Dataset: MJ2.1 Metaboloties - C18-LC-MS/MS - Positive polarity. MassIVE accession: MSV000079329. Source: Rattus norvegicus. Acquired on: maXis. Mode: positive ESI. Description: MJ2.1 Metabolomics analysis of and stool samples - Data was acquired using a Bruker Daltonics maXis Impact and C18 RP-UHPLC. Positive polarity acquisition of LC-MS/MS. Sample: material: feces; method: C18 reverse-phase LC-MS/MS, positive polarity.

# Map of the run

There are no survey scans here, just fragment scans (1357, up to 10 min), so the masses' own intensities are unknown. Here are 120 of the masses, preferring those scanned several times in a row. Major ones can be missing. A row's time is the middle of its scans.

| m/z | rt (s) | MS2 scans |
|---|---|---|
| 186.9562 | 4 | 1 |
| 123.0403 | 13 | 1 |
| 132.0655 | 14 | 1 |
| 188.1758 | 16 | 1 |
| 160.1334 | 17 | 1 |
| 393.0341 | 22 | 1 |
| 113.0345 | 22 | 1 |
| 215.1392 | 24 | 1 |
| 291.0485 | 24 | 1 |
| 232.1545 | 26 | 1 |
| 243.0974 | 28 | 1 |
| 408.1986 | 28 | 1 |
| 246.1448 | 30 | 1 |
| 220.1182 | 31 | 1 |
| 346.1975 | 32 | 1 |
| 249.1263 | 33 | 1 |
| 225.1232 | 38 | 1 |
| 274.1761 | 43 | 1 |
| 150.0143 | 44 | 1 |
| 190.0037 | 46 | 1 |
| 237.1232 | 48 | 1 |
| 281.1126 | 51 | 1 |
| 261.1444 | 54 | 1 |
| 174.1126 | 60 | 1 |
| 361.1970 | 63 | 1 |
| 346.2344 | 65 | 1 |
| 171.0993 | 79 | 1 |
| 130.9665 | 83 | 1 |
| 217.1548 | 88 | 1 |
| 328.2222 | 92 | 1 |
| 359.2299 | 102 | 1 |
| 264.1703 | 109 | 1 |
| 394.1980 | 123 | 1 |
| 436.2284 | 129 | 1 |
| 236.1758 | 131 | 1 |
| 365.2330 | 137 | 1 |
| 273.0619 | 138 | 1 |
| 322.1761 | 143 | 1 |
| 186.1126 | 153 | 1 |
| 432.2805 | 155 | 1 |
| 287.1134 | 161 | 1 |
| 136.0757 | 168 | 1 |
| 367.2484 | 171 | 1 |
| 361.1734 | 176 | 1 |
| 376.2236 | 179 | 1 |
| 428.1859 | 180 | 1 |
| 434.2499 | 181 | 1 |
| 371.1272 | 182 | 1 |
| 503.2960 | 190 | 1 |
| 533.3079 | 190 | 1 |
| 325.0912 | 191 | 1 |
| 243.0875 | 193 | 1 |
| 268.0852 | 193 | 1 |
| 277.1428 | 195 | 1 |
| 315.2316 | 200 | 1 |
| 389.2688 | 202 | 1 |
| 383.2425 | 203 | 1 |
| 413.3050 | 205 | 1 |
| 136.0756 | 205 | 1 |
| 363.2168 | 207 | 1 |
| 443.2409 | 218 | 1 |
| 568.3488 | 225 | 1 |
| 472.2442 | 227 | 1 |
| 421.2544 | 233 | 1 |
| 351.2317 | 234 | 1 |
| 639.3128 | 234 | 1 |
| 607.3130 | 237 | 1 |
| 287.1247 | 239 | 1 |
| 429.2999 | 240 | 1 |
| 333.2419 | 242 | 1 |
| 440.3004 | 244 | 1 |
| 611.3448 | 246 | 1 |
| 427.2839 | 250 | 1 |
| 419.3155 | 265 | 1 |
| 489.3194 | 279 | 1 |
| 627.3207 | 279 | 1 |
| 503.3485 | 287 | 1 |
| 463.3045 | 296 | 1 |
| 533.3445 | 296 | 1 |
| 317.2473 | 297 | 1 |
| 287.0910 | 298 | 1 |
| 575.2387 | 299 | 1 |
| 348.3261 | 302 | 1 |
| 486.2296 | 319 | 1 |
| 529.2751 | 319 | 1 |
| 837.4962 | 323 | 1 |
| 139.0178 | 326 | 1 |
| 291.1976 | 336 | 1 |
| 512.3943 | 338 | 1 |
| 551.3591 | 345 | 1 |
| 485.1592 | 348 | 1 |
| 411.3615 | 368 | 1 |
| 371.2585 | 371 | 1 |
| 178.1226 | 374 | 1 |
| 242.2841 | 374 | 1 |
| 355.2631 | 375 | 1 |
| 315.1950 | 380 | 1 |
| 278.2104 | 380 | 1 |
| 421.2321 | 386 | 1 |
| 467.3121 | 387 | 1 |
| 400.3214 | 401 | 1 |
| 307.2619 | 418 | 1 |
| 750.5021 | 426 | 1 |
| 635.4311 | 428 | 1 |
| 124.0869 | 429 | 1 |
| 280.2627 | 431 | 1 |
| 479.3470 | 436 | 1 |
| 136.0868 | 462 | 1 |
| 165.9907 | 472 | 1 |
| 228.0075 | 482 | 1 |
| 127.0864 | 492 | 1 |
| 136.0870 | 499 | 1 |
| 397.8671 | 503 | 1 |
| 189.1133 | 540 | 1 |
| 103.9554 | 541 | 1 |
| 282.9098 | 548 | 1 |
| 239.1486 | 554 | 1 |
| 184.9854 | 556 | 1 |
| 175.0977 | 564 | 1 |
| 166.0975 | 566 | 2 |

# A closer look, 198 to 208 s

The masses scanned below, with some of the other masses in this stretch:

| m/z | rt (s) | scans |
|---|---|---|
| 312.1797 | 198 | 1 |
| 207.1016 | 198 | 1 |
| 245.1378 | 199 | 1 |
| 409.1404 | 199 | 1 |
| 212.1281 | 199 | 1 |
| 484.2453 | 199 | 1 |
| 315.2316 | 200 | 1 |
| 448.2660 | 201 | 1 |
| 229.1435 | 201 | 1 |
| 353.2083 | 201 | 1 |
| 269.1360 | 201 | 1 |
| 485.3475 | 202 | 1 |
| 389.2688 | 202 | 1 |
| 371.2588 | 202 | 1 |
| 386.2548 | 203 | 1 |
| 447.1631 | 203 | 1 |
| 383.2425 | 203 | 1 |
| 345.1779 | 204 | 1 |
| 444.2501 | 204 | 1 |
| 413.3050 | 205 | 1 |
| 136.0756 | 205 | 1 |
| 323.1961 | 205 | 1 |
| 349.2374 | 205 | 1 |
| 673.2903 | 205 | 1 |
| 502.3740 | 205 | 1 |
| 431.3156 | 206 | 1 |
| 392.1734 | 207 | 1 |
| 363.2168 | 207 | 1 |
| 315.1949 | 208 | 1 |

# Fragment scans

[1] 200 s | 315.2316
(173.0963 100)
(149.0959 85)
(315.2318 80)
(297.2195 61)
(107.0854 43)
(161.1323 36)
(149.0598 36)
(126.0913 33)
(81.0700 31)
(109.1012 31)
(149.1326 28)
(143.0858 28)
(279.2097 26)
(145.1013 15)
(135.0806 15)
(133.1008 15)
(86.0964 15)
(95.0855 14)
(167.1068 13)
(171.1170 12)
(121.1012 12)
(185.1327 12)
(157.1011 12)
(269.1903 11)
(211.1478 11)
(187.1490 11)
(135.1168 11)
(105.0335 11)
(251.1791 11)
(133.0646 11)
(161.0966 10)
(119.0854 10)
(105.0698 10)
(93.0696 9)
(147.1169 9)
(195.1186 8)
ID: Precursor loses 2 H2O to 279.2097, C2H6O to 269.1903. Small ions: 171.1170 C13H15+, 161.1323 C12H17+, 157.1011 C12H13+, 149.1326 C11H17+, 147.1169 C11H15+, 145.1013 C11H13+, 143.0858 C11H11+, 135.1168 C10H15+, 135.0806 C9H11O+, 133.1008 C10H13+, 121.1012 C9H13+, 119.0854 C9H11+, 109.1012 C8H13+, 107.0854 C8H11+, 105.0698 C8H9+, 95.0855 C7H11+, 93.0696 C7H9+, 86.0964 C5H12N+, 81.0700 C6H9+.

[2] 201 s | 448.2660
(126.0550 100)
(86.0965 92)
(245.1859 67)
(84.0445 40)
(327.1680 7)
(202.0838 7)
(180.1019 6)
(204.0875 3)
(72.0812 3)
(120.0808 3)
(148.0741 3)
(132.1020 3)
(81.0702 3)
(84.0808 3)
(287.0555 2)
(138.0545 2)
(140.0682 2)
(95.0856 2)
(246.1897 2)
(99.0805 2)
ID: Precursor loses C8H13NO5 to 245.1859. Small ions: 126.0550 C6H8NO2+, 86.0965 C5H12N+, 84.0445 C4H6NO+.

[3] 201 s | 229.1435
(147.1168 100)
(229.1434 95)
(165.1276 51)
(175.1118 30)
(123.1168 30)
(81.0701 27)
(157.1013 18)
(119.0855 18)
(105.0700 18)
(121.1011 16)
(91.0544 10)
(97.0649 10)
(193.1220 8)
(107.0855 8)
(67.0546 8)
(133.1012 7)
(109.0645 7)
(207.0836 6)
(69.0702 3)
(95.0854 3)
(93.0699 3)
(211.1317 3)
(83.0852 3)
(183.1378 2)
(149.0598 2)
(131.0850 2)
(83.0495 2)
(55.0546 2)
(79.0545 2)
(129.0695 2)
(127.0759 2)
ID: C12H20O4, [M+H]+: FA 12:2;O2 or an isomer (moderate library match). Only the carbons, unsaturation and extra oxygens of the chain are known.
Peaks: 229.1434 = C12H21O4+ (precursor); 193.1220 = C12H17O2+ (loss of 2 H2O); 183.1378 = C11H19O2+ (loss of CH2O2); 175.1118 = C12H15O+ (loss of 3 H2O); 165.1276 = C11H17O+ (loss of CH2O2 + H2O); 157.1013 = C12H13+; 147.1168 = C11H15+; 133.1012 = C10H13+; 129.0695 = C10H9+; 127.0759 = C7H11O2+ (loss of C5H10O2); 123.1168 = C9H15+ (loss of C3H6O4); 121.1011 = C9H13+ (loss of C3H8O4); 119.0855 = C9H11+; 109.0645 = C7H9O+ (loss of C5H12O3); 107.0855 = C8H11+ (loss of C4H10O4); 105.0700 = C8H9+; 97.0649 = C6H9O+ (loss of C6H12O3); 95.0854 = C7H11+ (loss of C5H10O4); 93.0699 = C7H9+ (loss of C5H12O4); 91.0544 = C7H7+; 83.0852 = C6H11+ (loss of C6H10O4); 83.0495 = C5H7O+ (loss of C7H14O3); 81.0701 = C6H9+ (loss of C6H12O4); 79.0545 = C6H7+ (loss of C6H14O4); 69.0702 = C5H9+ (loss of C7H12O4); 67.0546 = C5H7+ (loss of C7H14O4); 55.0546 = C4H7+ (loss of C8H14O4)

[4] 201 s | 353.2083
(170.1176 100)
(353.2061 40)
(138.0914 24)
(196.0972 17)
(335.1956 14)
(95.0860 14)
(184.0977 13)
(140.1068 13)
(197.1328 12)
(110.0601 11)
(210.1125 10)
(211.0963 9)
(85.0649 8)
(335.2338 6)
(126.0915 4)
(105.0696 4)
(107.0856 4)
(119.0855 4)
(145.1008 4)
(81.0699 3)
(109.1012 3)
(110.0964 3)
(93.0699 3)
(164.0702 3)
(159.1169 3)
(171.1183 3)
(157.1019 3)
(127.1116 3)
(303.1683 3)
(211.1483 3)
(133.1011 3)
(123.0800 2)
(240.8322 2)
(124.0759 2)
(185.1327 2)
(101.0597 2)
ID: Tentative composition C18H29N2O5+. A better scan would help confirm this.
Peaks: 353.2061 = C18H29N2O5+ (precursor); 335.1956 = C18H27N2O4+ (loss of H2O); 211.0963 = C11H15O4+ (loss of C7H14N2O); 210.1125 = C11H16NO3+ (loss of C7H13NO2); 197.1328 = C15H17+; 196.0972 = C10H14NO3+ (loss of C8H15NO2); 184.0977 = C9H14NO3+ (loss of C9H15NO2); 170.1176 = C9H16NO2+ (loss of C9H13NO3); 140.1068 = C8H14NO+; 138.0914 = C8H12NO+; 126.0915 = C7H12NO+; 110.0601 = C6H8NO+; 107.0856 = C8H11+; 105.0696 = C8H9+; 95.0860 = C7H11+; 85.0649 = C5H9O+

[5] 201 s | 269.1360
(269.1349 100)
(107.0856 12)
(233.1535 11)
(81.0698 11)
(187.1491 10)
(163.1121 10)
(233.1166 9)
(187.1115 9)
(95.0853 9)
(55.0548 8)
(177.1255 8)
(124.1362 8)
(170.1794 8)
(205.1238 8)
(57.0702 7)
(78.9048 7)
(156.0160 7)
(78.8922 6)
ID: Composition C12H22NaO5+; not identified further. This ion alone may not settle the call.

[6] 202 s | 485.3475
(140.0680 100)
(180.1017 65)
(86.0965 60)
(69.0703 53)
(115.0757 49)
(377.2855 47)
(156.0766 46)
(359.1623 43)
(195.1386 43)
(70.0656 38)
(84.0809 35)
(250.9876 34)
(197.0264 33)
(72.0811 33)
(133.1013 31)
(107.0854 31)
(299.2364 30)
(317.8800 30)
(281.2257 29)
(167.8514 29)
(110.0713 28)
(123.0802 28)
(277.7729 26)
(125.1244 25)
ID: Small ions: 156.0766 C6H10N3O2+, 133.1013 C10H13+, 115.0757 C6H11O2+, 110.0713 C5H8N3+, 107.0854 C8H11+, 86.0965 C5H12N+, 84.0809 C5H10N+, 72.0811 C4H10N+, 70.0656 C4H8N+, 69.0703 C5H9+.

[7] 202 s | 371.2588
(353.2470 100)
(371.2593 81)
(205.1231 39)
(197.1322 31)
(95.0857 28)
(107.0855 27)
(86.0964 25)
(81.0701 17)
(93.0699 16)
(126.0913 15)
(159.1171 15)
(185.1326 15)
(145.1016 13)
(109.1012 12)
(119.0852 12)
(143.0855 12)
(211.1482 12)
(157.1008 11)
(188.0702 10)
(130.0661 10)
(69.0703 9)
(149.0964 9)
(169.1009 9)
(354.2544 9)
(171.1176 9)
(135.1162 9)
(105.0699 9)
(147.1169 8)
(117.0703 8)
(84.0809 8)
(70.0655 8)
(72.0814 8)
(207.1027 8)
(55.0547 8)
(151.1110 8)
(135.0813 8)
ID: Formula only (level 4): ion C24H35O3+; adduct uncertain.
Peaks: 371.2593 = C24H35O3+ (precursor); 353.2470 = C24H33O2+ (loss of H2O); 211.1482 = C16H19+ (loss of C8H16O3); 205.1231 = C13H17O2+ (loss of C11H18O); 197.1322 = C15H17+ (loss of C9H18O3); 185.1326 = C14H17+ (loss of C10H18O3); 171.1176 = C13H15+; 169.1009 = C13H13+; 159.1171 = C12H15+; 157.1008 = C12H13+; 151.1110 = C10H15O+; 149.0964 = C10H13O+; 147.1169 = C11H15+; 145.1016 = C11H13+; 143.0855 = C11H11+; 135.1162 = C10H15+; 135.0813 = C9H11O+; 119.0852 = C9H11+; 117.0703 = C9H9+; 109.1012 = C8H13+; 107.0855 = C8H11+; 105.0699 = C8H9+; 95.0857 = C7H11+; 93.0699 = C7H9+; 81.0701 = C6H9+; 69.0703 = C5H9+; 55.0547 = C4H7+

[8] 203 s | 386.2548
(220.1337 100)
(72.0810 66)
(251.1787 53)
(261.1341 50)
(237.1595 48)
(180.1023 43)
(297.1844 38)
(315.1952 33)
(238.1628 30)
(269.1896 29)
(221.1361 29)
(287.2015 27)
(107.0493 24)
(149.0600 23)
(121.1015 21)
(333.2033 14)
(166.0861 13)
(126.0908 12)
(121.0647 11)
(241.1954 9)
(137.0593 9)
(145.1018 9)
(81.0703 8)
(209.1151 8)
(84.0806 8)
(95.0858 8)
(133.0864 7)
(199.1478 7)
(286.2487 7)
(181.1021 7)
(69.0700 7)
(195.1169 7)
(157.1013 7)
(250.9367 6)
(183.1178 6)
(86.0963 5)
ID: Small ions: 157.1013 C12H13+, 145.1018 C11H13+, 133.0864 C6H13O3+, 121.1015 C9H13+, 121.0647 C8H9O+, 107.0493 C7H7O+, 95.0858 C7H11+, 86.0963 C5H12N+, 84.0806 C5H10N+, 81.0703 C6H9+, 72.0810 C4H10N+, 69.0700 C5H9+. Formula candidates: C20H36NO6+, score 0.10.

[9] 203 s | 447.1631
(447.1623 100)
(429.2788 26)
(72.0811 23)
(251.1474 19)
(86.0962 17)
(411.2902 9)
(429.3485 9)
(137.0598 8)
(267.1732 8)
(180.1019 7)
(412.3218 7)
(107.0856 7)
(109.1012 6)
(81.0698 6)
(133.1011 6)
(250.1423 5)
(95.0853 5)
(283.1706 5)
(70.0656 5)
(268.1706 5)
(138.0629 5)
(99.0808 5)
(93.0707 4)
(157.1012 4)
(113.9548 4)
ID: Small ions: 157.1012 C12H13+, 133.1011 C10H13+, 109.1012 C8H13+, 107.0856 C8H11+, 99.0808 C6H11O+, 95.0853 C7H11+, 93.0707 C7H9+, 86.0962 C5H12N+, 81.0698 C6H9+, 72.0811 C4H10N+, 70.0656 C4H8N+.

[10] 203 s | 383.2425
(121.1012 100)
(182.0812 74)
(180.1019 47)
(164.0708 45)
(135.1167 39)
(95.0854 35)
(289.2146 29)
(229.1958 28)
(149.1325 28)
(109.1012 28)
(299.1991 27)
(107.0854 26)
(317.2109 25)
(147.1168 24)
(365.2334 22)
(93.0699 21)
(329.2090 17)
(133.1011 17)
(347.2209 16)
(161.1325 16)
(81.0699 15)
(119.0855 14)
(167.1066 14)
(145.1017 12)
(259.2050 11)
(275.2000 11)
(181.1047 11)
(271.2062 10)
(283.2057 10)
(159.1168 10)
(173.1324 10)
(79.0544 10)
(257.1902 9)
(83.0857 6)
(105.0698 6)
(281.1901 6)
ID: Tentative composition C21H35O6+. This ion alone may not settle the call.
Peaks: 365.2334 = C21H33O5+ (loss of H2O); 347.2209 = C21H31O4+ (loss of 2 H2O); 317.2109 = C20H29O3+; 283.2057 = C20H27O+; 281.1901 = C20H25O+; 275.2000 = C18H27O2+ (loss of C3H8O4); 271.2062 = C19H27O+; 259.2050 = C18H27O+ (loss of C3H8O5); 257.1902 = C18H25O+; 229.1958 = C17H25+ (loss of C4H10O6); 173.1324 = C13H17+; 167.1066 = C10H15O2+; 161.1325 = C12H17+; 159.1168 = C12H15+; 149.1325 = C11H17+; 147.1168 = C11H15+; 145.1017 = C11H13+; 135.1167 = C10H15+; 133.1011 = C10H13+; 121.1012 = C9H13+; 119.0855 = C9H11+; 109.1012 = C8H13+; 107.0854 = C8H11+; 105.0698 = C8H9+; 95.0854 = C7H11+; 93.0699 = C7H9+; 83.0857 = C6H11+; 81.0699 = C6H9+; 79.0544 = C6H7+

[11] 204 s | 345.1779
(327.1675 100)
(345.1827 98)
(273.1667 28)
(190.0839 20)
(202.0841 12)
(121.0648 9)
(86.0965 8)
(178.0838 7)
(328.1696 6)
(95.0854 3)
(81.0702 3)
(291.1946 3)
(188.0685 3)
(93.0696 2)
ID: Precursor loses H2O to 327.1675. Small ions: 121.0648 C8H9O+, 86.0965 C5H12N+. Formula candidates: C17H26N2NaO4+, score 0.13.

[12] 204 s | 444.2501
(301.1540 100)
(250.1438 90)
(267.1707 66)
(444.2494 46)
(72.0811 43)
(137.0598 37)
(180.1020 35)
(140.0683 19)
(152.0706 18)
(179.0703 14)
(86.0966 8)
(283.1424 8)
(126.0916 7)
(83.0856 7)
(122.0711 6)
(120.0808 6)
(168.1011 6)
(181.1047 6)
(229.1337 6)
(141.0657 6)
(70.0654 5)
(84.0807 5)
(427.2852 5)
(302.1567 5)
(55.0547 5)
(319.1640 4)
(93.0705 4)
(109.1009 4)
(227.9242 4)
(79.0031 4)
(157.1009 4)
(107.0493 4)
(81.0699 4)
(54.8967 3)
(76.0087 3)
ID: Tentative composition C24H34N3O5+.
Peaks: 444.2494 = C24H34N3O5+ (precursor); 319.1640 = C17H23N2O4+ (loss of C7H11NO); 301.1540 = C17H21N2O3+ (loss of C7H13NO2); 267.1707 = C14H23N2O3+ (loss of C10H11NO2); 250.1438 = C14H20NO3+ (loss of C10H14N2O2); 229.1337 = C14H17N2O+; 180.1020 = C10H14NO2+; 179.0703 = C10H11O3+; 168.1011 = C9H14NO2+; 152.0706 = C8H10NO2+; 141.0657 = C6H9N2O2+; 137.0598 = C8H9O2+; 126.0916 = C7H12NO+; 122.0711 = C6H8N3+; 120.0808 = C8H10N+; 93.0705 = C7H9+; 86.0966 = C5H12N+; 84.0807 = C5H10N+; 83.0856 = C6H11+; 72.0811 = C4H10N+; 70.0654 = C4H8N+; 55.0547 = C4H7+

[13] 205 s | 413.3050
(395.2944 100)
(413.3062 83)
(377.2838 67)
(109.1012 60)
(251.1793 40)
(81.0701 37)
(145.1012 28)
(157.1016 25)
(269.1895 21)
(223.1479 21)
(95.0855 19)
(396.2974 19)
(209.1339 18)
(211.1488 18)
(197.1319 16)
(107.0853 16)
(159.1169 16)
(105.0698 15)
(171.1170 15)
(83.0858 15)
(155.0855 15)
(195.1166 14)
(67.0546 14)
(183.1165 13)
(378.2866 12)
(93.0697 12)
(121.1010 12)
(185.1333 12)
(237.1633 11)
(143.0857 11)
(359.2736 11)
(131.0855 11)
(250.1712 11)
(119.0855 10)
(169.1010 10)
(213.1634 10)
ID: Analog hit: 5beta-Bufol | CC(CCCC(C)(O)CO)C1CCC2C3C(O)CC4CC(O)CCC4(C)C3CC(O)C12C | [M+H-2H2O]+ | delta -4.0313 | -H4. Ion formula C27H41O3+. The formula is firmer than the structure.
Peaks: 413.3062 = C27H41O3+ (precursor); 395.2944 = C27H39O2+ (loss of H2O); 377.2838 = C27H37O+ (loss of 2 H2O); 359.2736 = C27H35+ (loss of 3 H2O); 269.1895 = C19H25O+ (loss of C8H16O2); 251.1793 = C19H23+ (loss of C8H18O3); 250.1712 = C19H22+•; 237.1633 = C18H21+ (loss of C9H20O3); 223.1479 = C17H19+ (loss of C10H22O3); 213.1634 = C16H21+; 211.1488 = C16H19+; 197.1319 = C15H17+; 195.1166 = C15H15+; 185.1333 = C14H17+; 183.1165 = C14H15+; 171.1170 = C13H15+; 169.1010 = C13H13+; 159.1169 = C12H15+; 157.1016 = C12H13+; 155.0855 = C12H11+; 145.1012 = C11H13+; 143.0857 = C11H11+; 131.0855 = C10H11+; 121.1010 = C9H13+; 119.0855 = C9H11+; 109.1012 = C8H13+; 107.0853 = C8H11+; 105.0698 = C8H9+; 95.0855 = C7H11+

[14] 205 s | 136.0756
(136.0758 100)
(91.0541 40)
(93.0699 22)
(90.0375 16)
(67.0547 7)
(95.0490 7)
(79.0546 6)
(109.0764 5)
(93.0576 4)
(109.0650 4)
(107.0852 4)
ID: Composition C8H10NO+; not identified further.
Peaks: 136.0758 = C8H10NO+ (precursor); 109.0650 = C7H9O+ (loss of HCN); 95.0490 = C6H7O+ (loss of C2H3N); 93.0699 = C7H9+ (loss of HNCO); 91.0541 = C7H7+ (loss of CH3NO); 79.0546 = C6H7+ (loss of C2H3NO); 67.0547 = C5H7+ (loss of C3H3NO)

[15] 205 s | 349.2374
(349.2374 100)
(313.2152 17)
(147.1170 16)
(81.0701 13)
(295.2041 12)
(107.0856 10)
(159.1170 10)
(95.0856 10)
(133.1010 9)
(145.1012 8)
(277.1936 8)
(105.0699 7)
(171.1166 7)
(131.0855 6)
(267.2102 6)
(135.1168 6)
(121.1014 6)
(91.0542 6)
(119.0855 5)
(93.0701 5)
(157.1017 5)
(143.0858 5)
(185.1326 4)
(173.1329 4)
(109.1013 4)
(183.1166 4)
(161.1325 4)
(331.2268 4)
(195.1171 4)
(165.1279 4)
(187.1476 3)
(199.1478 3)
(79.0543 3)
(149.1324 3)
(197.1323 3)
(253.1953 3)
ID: [M+H]+ of C21H32O4; a weak lead is Alfadolone, CC12CC(=O)C3C(CCC4CC(O)CCC43C)C1CCC2C(=O)CO or something close to it.
Possible structures for C21H32O4 [M+H]+ (probability): Alfadolone, CC12CC(=O)C3C(CCC4CC(O)CCC43C)C1CCC2C(=O)CO, p=0.46; CC(=O)C1(O)CCC2C3CCC4CC(O)CCC4(C)C3C(=O)CC21C, p=0.20; CC(=O)C1CCC2C3CCC4CC(O)C(O)CC4(C)C3C(=O)CC12C, p=0.07; something else, p=0.27
Peaks: 349.2374 = C21H33O4+ (precursor); 331.2268 = C21H31O3+ (loss of H2O); 313.2152 = C21H29O2+ (loss of 2 H2O); 267.2102 = C20H27+; 253.1953 = C19H25+; 199.1478 = C15H19+ (loss of C6H14O4); 187.1476 = C14H19+ (loss of C7H14O4); 185.1326 = C14H17+ (loss of C7H16O4); 183.1166 = C14H15+; 173.1329 = C13H17+ (loss of C8H16O4); 171.1166 = C13H15+ (loss of C8H18O4); 165.1279 = C11H17O+ (loss of C10H16O3); 161.1325 = C12H17+ (loss of C9H16O4); 159.1170 = C12H15+ (loss of C9H18O4); 157.1017 = C12H13+ (loss of C9H20O4); 149.1324 = C11H17+; 147.1170 = C11H15+; 145.1012 = C11H13+; 143.0858 = C11H11+; 135.1168 = C10H15+; 133.1010 = C10H13+; 131.0855 = C10H11+; 121.1014 = C9H13+; 119.0855 = C9H11+; 109.1013 = C8H13+; 107.0856 = C8H11+; 105.0699 = C8H9+; 95.0856 = C7H11+; 93.0701 = C7H9+; 91.0542 = C7H7+; 81.0701 = C6H9+; 79.0543 = C6H7+

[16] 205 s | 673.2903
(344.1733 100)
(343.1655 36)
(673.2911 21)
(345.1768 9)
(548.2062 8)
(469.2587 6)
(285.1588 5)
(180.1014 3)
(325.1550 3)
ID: Formula candidates: C41H41N2O7+, score 0.17.

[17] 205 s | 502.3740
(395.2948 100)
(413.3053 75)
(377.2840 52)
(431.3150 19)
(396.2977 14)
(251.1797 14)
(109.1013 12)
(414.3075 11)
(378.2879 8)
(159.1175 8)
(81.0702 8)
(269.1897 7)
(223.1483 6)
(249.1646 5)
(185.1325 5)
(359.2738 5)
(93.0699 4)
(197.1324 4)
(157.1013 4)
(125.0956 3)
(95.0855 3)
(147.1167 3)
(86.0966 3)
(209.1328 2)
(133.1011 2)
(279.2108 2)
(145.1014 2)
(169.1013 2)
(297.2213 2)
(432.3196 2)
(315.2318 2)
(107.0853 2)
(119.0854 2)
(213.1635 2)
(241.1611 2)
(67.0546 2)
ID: Ion C27H52NO7+, likely [M+NH4]+ of C27H48O7; structure open. Some main peaks are unassigned, so the spectrum may be mixed.

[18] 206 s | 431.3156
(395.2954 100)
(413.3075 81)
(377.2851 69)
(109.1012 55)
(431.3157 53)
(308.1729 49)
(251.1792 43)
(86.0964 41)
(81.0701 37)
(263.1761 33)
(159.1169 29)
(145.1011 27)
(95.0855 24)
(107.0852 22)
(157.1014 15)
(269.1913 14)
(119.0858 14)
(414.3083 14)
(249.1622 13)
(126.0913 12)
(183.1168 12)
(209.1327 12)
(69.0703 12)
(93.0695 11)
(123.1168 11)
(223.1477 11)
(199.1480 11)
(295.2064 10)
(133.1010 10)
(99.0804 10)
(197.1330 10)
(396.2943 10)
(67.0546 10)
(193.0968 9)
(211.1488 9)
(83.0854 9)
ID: Precursor loses 2 H2O to 395.2954, 3 H2O to 377.2851. Small ions: 159.1169 C12H15+, 157.1014 C12H13+, 145.1011 C11H13+, 133.1010 C10H13+, 126.0913 C7H12NO+, 123.1168 C9H15+, 119.0858 C9H11+, 109.1012 C8H13+, 107.0852 C8H11+, 99.0804 C6H11O+, 95.0855 C7H11+, 93.0695 C7H9+, 86.0964 C5H12N+, 83.0854 C6H11+, 81.0701 C6H9+, 69.0703 C5H9+, 67.0546 C5H7+.

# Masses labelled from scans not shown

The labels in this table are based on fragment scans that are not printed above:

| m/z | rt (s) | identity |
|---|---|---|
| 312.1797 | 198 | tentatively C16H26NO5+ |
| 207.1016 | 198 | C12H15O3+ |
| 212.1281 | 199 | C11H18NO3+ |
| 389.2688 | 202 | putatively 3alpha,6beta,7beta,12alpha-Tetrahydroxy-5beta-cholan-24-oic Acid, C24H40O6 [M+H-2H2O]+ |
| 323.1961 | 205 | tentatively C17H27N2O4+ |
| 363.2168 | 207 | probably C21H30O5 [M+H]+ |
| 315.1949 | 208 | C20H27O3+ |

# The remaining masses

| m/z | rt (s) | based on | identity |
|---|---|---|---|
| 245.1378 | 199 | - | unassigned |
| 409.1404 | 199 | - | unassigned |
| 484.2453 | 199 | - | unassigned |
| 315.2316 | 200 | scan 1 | unassigned |
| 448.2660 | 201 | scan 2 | unassigned |
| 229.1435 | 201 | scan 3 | tentatively FA 12:2;O2 or an isomer, C12H20O4 [M+H]+ |
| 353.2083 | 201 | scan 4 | tentatively C18H29N2O5+ |
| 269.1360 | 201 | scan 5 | probably C12H22NaO5+ |
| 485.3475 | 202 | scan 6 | unassigned |
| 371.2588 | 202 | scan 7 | C24H35O3+ |
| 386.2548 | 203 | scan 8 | unassigned |
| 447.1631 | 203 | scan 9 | unassigned |
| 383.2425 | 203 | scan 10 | tentatively C21H35O6+ |
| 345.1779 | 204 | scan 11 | unassigned |
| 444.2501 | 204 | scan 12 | tentatively C24H34N3O5+ |
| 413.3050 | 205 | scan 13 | C27H41O3+ |
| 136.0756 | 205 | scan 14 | C8H10NO+ |
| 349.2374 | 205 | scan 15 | tentatively Alfadolone or an isomer, C21H32O4 [M+H]+ |
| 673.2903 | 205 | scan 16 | unassigned |
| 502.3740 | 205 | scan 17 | probably C27H48O7 [M+NH4]+ (the spectrum may be mixed) |
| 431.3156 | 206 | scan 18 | unassigned |
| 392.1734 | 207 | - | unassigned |